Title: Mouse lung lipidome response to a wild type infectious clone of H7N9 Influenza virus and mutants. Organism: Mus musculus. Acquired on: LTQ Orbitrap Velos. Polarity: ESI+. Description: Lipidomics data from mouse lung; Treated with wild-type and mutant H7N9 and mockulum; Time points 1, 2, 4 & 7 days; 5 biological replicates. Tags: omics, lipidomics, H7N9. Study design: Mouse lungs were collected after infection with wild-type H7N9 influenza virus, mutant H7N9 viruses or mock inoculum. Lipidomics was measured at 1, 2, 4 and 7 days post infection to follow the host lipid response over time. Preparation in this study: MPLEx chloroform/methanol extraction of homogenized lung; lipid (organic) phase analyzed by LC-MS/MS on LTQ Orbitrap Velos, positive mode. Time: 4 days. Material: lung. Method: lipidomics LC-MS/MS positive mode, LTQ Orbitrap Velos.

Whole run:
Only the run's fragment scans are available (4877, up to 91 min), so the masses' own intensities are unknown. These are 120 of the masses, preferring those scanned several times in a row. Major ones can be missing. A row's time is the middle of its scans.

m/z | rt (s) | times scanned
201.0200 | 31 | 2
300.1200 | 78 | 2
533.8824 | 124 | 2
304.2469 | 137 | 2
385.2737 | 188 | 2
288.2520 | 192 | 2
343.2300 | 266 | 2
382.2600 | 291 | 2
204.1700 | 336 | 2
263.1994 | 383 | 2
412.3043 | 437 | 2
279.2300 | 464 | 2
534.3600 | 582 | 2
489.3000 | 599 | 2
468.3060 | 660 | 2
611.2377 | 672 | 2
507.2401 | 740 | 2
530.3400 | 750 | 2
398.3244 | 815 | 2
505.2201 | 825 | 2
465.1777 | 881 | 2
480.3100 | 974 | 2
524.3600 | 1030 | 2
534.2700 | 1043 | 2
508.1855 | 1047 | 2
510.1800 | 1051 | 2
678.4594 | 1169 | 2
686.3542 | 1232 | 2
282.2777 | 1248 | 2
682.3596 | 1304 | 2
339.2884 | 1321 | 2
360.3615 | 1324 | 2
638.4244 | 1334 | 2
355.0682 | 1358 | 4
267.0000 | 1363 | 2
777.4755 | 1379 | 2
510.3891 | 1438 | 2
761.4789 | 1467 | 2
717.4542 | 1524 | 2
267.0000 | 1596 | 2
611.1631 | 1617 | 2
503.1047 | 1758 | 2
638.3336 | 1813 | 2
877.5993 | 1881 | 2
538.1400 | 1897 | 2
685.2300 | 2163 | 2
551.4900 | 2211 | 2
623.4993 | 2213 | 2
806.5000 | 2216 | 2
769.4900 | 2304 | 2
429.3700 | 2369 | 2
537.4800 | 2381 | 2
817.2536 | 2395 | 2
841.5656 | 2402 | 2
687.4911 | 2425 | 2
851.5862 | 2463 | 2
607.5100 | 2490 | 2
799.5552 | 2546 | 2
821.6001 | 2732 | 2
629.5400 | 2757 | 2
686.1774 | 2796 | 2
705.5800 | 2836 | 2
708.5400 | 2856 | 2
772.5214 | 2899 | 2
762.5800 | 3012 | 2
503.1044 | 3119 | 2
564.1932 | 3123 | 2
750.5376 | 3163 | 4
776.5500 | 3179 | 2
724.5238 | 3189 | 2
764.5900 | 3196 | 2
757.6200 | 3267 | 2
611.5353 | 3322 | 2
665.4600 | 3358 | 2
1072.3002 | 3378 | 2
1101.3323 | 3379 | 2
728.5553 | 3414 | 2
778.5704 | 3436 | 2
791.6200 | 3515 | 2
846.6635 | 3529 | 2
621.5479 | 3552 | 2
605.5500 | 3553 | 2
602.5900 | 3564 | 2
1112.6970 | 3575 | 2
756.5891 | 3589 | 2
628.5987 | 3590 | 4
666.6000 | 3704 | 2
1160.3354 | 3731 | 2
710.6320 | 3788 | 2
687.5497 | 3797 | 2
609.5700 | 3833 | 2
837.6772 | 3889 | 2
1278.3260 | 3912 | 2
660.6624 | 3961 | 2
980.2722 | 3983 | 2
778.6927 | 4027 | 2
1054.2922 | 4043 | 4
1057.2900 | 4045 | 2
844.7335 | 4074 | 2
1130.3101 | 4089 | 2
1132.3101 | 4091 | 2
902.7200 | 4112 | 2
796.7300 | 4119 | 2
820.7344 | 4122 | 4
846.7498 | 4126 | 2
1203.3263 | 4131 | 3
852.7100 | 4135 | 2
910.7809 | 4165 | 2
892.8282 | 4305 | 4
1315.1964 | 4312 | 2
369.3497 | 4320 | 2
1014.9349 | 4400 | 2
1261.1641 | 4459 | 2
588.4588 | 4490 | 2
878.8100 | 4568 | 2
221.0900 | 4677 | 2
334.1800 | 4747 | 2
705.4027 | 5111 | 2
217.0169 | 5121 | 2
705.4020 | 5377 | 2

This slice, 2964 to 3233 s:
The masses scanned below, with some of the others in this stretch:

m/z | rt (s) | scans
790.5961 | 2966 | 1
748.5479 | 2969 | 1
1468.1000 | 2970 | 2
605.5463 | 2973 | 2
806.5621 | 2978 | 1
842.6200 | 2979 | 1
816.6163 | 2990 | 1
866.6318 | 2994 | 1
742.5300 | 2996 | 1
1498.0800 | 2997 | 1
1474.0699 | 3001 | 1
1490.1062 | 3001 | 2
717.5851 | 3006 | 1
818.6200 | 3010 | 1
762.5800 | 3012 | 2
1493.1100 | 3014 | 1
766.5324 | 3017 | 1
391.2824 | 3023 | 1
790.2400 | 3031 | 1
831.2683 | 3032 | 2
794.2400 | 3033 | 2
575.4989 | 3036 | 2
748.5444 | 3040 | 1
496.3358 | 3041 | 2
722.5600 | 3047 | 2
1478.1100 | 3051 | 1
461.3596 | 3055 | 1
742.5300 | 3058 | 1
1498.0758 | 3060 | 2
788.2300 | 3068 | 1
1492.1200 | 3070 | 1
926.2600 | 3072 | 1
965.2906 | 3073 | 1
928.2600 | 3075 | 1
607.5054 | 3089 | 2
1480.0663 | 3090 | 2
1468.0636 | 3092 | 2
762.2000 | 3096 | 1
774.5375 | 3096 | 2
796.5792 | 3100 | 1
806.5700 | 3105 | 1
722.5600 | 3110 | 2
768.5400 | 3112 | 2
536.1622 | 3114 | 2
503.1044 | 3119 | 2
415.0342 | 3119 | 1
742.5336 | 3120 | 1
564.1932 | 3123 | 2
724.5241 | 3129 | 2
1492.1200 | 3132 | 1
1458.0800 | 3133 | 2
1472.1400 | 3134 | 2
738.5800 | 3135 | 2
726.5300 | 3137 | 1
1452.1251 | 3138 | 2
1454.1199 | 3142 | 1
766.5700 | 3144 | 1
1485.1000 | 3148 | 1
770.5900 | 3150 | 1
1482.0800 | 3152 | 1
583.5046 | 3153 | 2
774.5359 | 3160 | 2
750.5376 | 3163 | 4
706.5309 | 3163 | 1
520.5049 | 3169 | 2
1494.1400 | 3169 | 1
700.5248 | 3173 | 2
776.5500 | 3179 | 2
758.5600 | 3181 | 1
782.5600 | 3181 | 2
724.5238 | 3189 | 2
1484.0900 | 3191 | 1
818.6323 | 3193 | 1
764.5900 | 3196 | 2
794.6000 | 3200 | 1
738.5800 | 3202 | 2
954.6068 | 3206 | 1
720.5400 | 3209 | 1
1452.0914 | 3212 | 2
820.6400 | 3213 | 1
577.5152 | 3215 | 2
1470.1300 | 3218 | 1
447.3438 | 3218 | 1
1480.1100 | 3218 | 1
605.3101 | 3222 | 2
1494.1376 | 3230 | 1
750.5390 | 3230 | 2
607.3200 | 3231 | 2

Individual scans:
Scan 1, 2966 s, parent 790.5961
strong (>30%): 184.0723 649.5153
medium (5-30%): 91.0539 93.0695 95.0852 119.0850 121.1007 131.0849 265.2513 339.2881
Fragments with one fitting formula: 131.0849 C10H11+, 121.1007 C9H13+, 119.0850 C9H11+, 95.0852 C7H11+, 93.0695 C7H9+, 91.0539 C7H7+.

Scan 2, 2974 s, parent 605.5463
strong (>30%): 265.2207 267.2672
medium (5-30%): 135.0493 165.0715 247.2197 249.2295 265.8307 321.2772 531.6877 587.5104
Tentative composition C39H73O4+.

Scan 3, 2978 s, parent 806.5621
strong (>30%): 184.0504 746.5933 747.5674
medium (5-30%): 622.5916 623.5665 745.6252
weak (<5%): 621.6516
Tentative composition C46H81NO8P+.
Fragment ions: 747.5674: C45H80O6P+ | 622.5916: C43H76NO+ | 184.0504: C12H8O2+•

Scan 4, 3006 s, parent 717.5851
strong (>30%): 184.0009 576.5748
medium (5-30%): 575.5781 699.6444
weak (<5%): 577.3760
Likely the lipid PE-Cer 38:1;O2 (C40H81N2O6P, [M+H]+).

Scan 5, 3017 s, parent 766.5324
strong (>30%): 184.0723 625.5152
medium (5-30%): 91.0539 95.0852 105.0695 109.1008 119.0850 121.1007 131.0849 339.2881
The ion is C43H77NO8P+.

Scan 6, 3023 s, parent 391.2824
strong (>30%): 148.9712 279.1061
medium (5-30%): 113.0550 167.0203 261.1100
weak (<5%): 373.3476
Tentative composition C24H39O4+. This scan alone may not settle the call. Some main peaks are unassigned, so the spectrum may be mixed.

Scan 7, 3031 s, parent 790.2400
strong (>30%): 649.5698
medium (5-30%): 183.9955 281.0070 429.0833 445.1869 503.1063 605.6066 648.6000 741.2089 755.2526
Likely siloxane background ion. This scan alone may not settle the call.

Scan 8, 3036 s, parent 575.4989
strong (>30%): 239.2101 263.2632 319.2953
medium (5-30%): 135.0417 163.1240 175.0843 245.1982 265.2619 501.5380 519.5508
The ion is C37H67O4+. This scan alone may not settle the call. Some main peaks are unassigned, so the spectrum may be mixed.

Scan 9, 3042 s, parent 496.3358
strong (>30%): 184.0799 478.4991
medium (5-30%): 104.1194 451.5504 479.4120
Tentative composition C24H51NO7P+. Some main peaks are unassigned, so the spectrum may be mixed.

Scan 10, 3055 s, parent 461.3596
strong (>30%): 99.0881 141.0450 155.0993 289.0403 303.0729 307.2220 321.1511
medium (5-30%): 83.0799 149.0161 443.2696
Tentative composition C29H49O4+. This scan alone may not settle the call. Some main peaks are unassigned, so the spectrum may be mixed.

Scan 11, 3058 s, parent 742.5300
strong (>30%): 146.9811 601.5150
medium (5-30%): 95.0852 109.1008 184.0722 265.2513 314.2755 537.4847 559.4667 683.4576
Tentative composition C41H77NO8P+. This scan alone may not settle the call.
Fragment ions: 601.5150: C39H69O4+ | 537.4847: C34H65O4+ | 265.2513: C18H33O+ | 184.0722: C5H15NO4P+ | 109.1008: C8H13+ | 95.0852: C7H11+

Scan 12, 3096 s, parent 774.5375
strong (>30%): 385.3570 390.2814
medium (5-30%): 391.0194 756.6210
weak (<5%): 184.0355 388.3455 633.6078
The ion is C45H77NO7P+. This scan alone may not settle the call.

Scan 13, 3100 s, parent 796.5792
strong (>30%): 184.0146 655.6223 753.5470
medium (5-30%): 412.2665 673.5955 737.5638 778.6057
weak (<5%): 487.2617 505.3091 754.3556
Tentative composition C45H83NO8P+. This scan alone may not settle the call.

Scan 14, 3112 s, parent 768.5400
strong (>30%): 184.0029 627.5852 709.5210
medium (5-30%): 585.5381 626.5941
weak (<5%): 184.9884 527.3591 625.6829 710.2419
Tentative composition C43H77NO8P+. The selected precursor is its M+2 isotope peak.

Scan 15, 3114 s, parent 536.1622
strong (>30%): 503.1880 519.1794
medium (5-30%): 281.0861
Likely siloxane background ion. This scan alone may not settle the call.

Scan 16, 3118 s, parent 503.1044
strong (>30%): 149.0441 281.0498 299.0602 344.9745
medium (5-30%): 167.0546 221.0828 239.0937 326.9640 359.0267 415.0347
Fragments with one fitting formula: 149.0441 C5H9O5+.

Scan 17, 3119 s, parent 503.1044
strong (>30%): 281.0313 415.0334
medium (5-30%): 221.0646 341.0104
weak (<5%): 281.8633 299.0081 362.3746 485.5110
Likely siloxane background ion. This scan alone may not settle the call.

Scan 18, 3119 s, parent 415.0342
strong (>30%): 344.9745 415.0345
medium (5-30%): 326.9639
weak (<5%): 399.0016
Likely inorganic or metal-containing ion.

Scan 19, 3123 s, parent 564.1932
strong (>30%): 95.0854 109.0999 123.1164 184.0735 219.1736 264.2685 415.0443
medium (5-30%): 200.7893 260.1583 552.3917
Fragments with one fitting formula: 123.1164 C9H15+, 95.0854 C7H11+.

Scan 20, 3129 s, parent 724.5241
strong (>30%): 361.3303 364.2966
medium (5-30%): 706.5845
Likely the lipid PE 36:3 (C41H76NO8P, [M+H-H2O]+). This scan alone may not settle the call.
Fragment ions: 364.2966: C19H43NO3P+ | 361.3303: C21H45O4+

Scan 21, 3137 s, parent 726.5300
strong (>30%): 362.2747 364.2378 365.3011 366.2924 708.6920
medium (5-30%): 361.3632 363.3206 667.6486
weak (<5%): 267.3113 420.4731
Tentative composition C41H75NO7P+. The selected precursor is its M+2 isotope peak.

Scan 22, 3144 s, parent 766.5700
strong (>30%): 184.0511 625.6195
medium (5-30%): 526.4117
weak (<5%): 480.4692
Tentative composition C44H81NO7P+. This scan alone may not settle the call.

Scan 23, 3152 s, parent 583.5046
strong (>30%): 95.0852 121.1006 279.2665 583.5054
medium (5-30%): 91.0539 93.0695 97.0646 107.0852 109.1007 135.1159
Tentative composition C39H67O3+.
Fragment ions: 583.5054: C39H67O3+ precursor | 279.2665: C19H35O+ | 135.1159: C10H15+ | 121.1006: C9H13+ | 109.1007: C8H13+ | 107.0852: C8H11+ | 97.0646: C6H9O+ | 95.0852: C7H11+ | 93.0695: C7H9+ | 91.0539: C7H7+

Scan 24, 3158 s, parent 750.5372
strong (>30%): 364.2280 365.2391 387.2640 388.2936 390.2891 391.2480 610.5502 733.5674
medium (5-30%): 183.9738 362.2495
The ion is C43H77NO7P+. This scan alone may not settle the call.

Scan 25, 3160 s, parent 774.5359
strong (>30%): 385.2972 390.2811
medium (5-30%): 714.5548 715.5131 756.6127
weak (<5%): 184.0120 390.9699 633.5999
The ion is C45H77NO7P+. This scan alone may not settle the call.

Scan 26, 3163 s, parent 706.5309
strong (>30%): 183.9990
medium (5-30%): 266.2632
Tentative composition C38H77NO8P+. This scan alone may not settle the call.
Fragment ions: 183.9990: C3H7NO6P+

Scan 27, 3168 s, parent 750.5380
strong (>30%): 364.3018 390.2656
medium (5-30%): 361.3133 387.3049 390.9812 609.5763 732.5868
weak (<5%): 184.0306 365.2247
The ion is C43H77NO7P+. Likely class: Glycerophospholipids. This scan alone may not settle the call.

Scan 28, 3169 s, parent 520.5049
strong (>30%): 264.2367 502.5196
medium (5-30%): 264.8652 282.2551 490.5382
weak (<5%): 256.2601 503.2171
The ion is C34H66NO2+. This scan alone may not settle the call. Some main peaks are unassigned, so the spectrum may be mixed.

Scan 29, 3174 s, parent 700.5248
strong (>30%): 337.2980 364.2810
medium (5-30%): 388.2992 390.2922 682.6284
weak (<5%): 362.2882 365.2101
The ion is C39H75NO7P+. This scan alone may not settle the call.

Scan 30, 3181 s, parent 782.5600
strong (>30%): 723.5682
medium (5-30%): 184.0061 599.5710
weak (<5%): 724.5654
The ion is C42H82NNaO8P+. This scan alone may not settle the call.

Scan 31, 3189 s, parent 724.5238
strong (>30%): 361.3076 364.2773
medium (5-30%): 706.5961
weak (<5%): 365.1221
The ion is C41H75NO7P+. This scan alone may not settle the call.

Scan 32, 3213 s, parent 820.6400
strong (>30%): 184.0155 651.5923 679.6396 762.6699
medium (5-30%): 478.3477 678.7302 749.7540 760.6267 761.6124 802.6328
Tentative composition C52H86NO6+.
Fragment ions: 802.6328: C52H84NO5+

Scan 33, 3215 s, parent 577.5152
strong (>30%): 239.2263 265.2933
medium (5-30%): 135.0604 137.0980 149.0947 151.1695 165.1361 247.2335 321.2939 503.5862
The ion is C37H69O4+. This scan alone may not settle the call. Some main peaks are unassigned, so the spectrum may be mixed.

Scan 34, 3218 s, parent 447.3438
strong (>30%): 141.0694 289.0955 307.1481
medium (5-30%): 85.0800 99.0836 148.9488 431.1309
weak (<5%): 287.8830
Tentative composition C28H47O4+. This scan alone may not settle the call. Some main peaks are unassigned, so the spectrum may be mixed.

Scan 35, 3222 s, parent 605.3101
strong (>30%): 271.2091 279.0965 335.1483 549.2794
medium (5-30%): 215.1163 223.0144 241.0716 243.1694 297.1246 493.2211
The ion is C33H51O6P2+. This scan alone may not settle the call.

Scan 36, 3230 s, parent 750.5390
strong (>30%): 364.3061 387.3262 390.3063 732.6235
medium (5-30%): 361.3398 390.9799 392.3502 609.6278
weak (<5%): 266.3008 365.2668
The ion is C43H77NO7P+. This scan alone may not settle the call.

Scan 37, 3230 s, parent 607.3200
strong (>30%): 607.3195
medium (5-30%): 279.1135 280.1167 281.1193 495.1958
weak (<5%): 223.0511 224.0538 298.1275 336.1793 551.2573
Tentative composition C33H51O6P2+. The selected precursor is its M+2 isotope peak.

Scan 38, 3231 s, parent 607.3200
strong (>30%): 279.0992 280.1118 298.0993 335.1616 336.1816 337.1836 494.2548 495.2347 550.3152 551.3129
Tentative composition C33H51O6P2+. The selected precursor is its M+2 isotope peak.

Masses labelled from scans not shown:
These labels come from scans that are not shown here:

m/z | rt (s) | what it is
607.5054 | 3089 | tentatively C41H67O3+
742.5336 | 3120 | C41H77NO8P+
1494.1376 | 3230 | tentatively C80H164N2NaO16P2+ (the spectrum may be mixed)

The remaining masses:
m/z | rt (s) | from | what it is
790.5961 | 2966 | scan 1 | no label
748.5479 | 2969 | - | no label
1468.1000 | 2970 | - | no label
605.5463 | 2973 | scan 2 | tentatively C39H73O4+
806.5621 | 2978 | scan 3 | tentatively C46H81NO8P+
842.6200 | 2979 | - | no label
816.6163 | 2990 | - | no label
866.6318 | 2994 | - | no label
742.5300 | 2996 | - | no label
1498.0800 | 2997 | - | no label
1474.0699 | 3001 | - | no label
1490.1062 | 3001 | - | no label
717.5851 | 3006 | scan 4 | likely PE-Cer 38:1;O2, C40H81N2O6P [M+H]+
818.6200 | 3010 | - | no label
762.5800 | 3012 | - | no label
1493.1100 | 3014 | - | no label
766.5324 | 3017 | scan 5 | probably C43H77NO8P+
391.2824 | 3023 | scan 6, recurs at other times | tentatively C24H39O4+ (the spectrum may be mixed) (perhaps background, or a peak's tail)
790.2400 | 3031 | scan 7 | probably a siloxane background ion
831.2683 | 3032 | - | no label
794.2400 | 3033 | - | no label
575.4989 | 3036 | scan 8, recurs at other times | probably C37H67O4+ (the spectrum may be mixed) (perhaps background, or a peak's tail)
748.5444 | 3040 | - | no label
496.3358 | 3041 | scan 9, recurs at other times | tentatively C24H51NO7P+ (the spectrum may be mixed) (perhaps background, or a peak's tail)
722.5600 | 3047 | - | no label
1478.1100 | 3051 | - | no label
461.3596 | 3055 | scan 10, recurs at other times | tentatively C29H49O4+ (the spectrum may be mixed) (perhaps background, or a peak's tail)
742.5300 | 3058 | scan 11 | tentatively C41H77NO8P+
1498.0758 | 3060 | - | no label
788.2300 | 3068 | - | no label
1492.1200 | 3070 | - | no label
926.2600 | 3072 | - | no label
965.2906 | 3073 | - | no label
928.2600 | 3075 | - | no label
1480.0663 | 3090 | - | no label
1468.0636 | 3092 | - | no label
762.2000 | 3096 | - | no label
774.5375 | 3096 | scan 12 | probably C45H77NO7P+
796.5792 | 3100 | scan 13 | tentatively C45H83NO8P+
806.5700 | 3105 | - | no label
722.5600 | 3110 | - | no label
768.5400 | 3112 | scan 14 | perhaps an isotope peak of C43H77NO8P+
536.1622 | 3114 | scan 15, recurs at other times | probably a siloxane background ion (perhaps background, or a peak's tail)
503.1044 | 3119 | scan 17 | probably a siloxane background ion
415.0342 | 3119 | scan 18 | probably an inorganic or metal-containing ion
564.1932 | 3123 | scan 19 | no label
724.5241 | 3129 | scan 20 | likely PE 36:3, C41H76NO8P [M+H-H2O]+
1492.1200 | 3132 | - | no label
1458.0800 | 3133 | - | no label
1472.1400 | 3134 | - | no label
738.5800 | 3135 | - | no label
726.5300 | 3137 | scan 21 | perhaps an isotope peak of C41H75NO7P+
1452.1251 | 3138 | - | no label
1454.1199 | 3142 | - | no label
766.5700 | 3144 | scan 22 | tentatively C44H81NO7P+
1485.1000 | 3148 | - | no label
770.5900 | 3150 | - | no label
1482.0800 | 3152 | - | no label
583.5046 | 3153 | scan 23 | tentatively C39H67O3+
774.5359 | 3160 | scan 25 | probably C45H77NO7P+
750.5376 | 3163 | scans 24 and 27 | probably C43H77NO7P+
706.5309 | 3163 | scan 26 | tentatively C38H77NO8P+
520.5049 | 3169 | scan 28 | probably C34H66NO2+ (the spectrum may be mixed)
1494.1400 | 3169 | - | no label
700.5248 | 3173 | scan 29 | probably C39H75NO7P+
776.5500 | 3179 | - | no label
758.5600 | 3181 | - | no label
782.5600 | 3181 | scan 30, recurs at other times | probably C42H82NNaO8P+ (perhaps background, or a peak's tail)
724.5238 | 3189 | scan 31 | probably C41H75NO7P+
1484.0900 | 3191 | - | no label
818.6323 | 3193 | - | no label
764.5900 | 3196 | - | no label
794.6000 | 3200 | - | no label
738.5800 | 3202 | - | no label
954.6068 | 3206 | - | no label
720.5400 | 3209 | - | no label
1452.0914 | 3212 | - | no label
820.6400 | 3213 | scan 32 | tentatively C52H86NO6+
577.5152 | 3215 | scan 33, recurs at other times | probably C37H69O4+ (the spectrum may be mixed) (perhaps background, or a peak's tail)
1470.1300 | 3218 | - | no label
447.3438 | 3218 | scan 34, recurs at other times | tentatively C28H47O4+ (the spectrum may be mixed) (perhaps background, or a peak's tail)
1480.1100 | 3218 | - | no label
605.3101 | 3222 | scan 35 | probably C33H51O6P2+
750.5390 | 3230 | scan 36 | probably C43H77NO7P+
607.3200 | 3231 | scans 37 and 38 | perhaps an isotope peak of C33H51O6P2+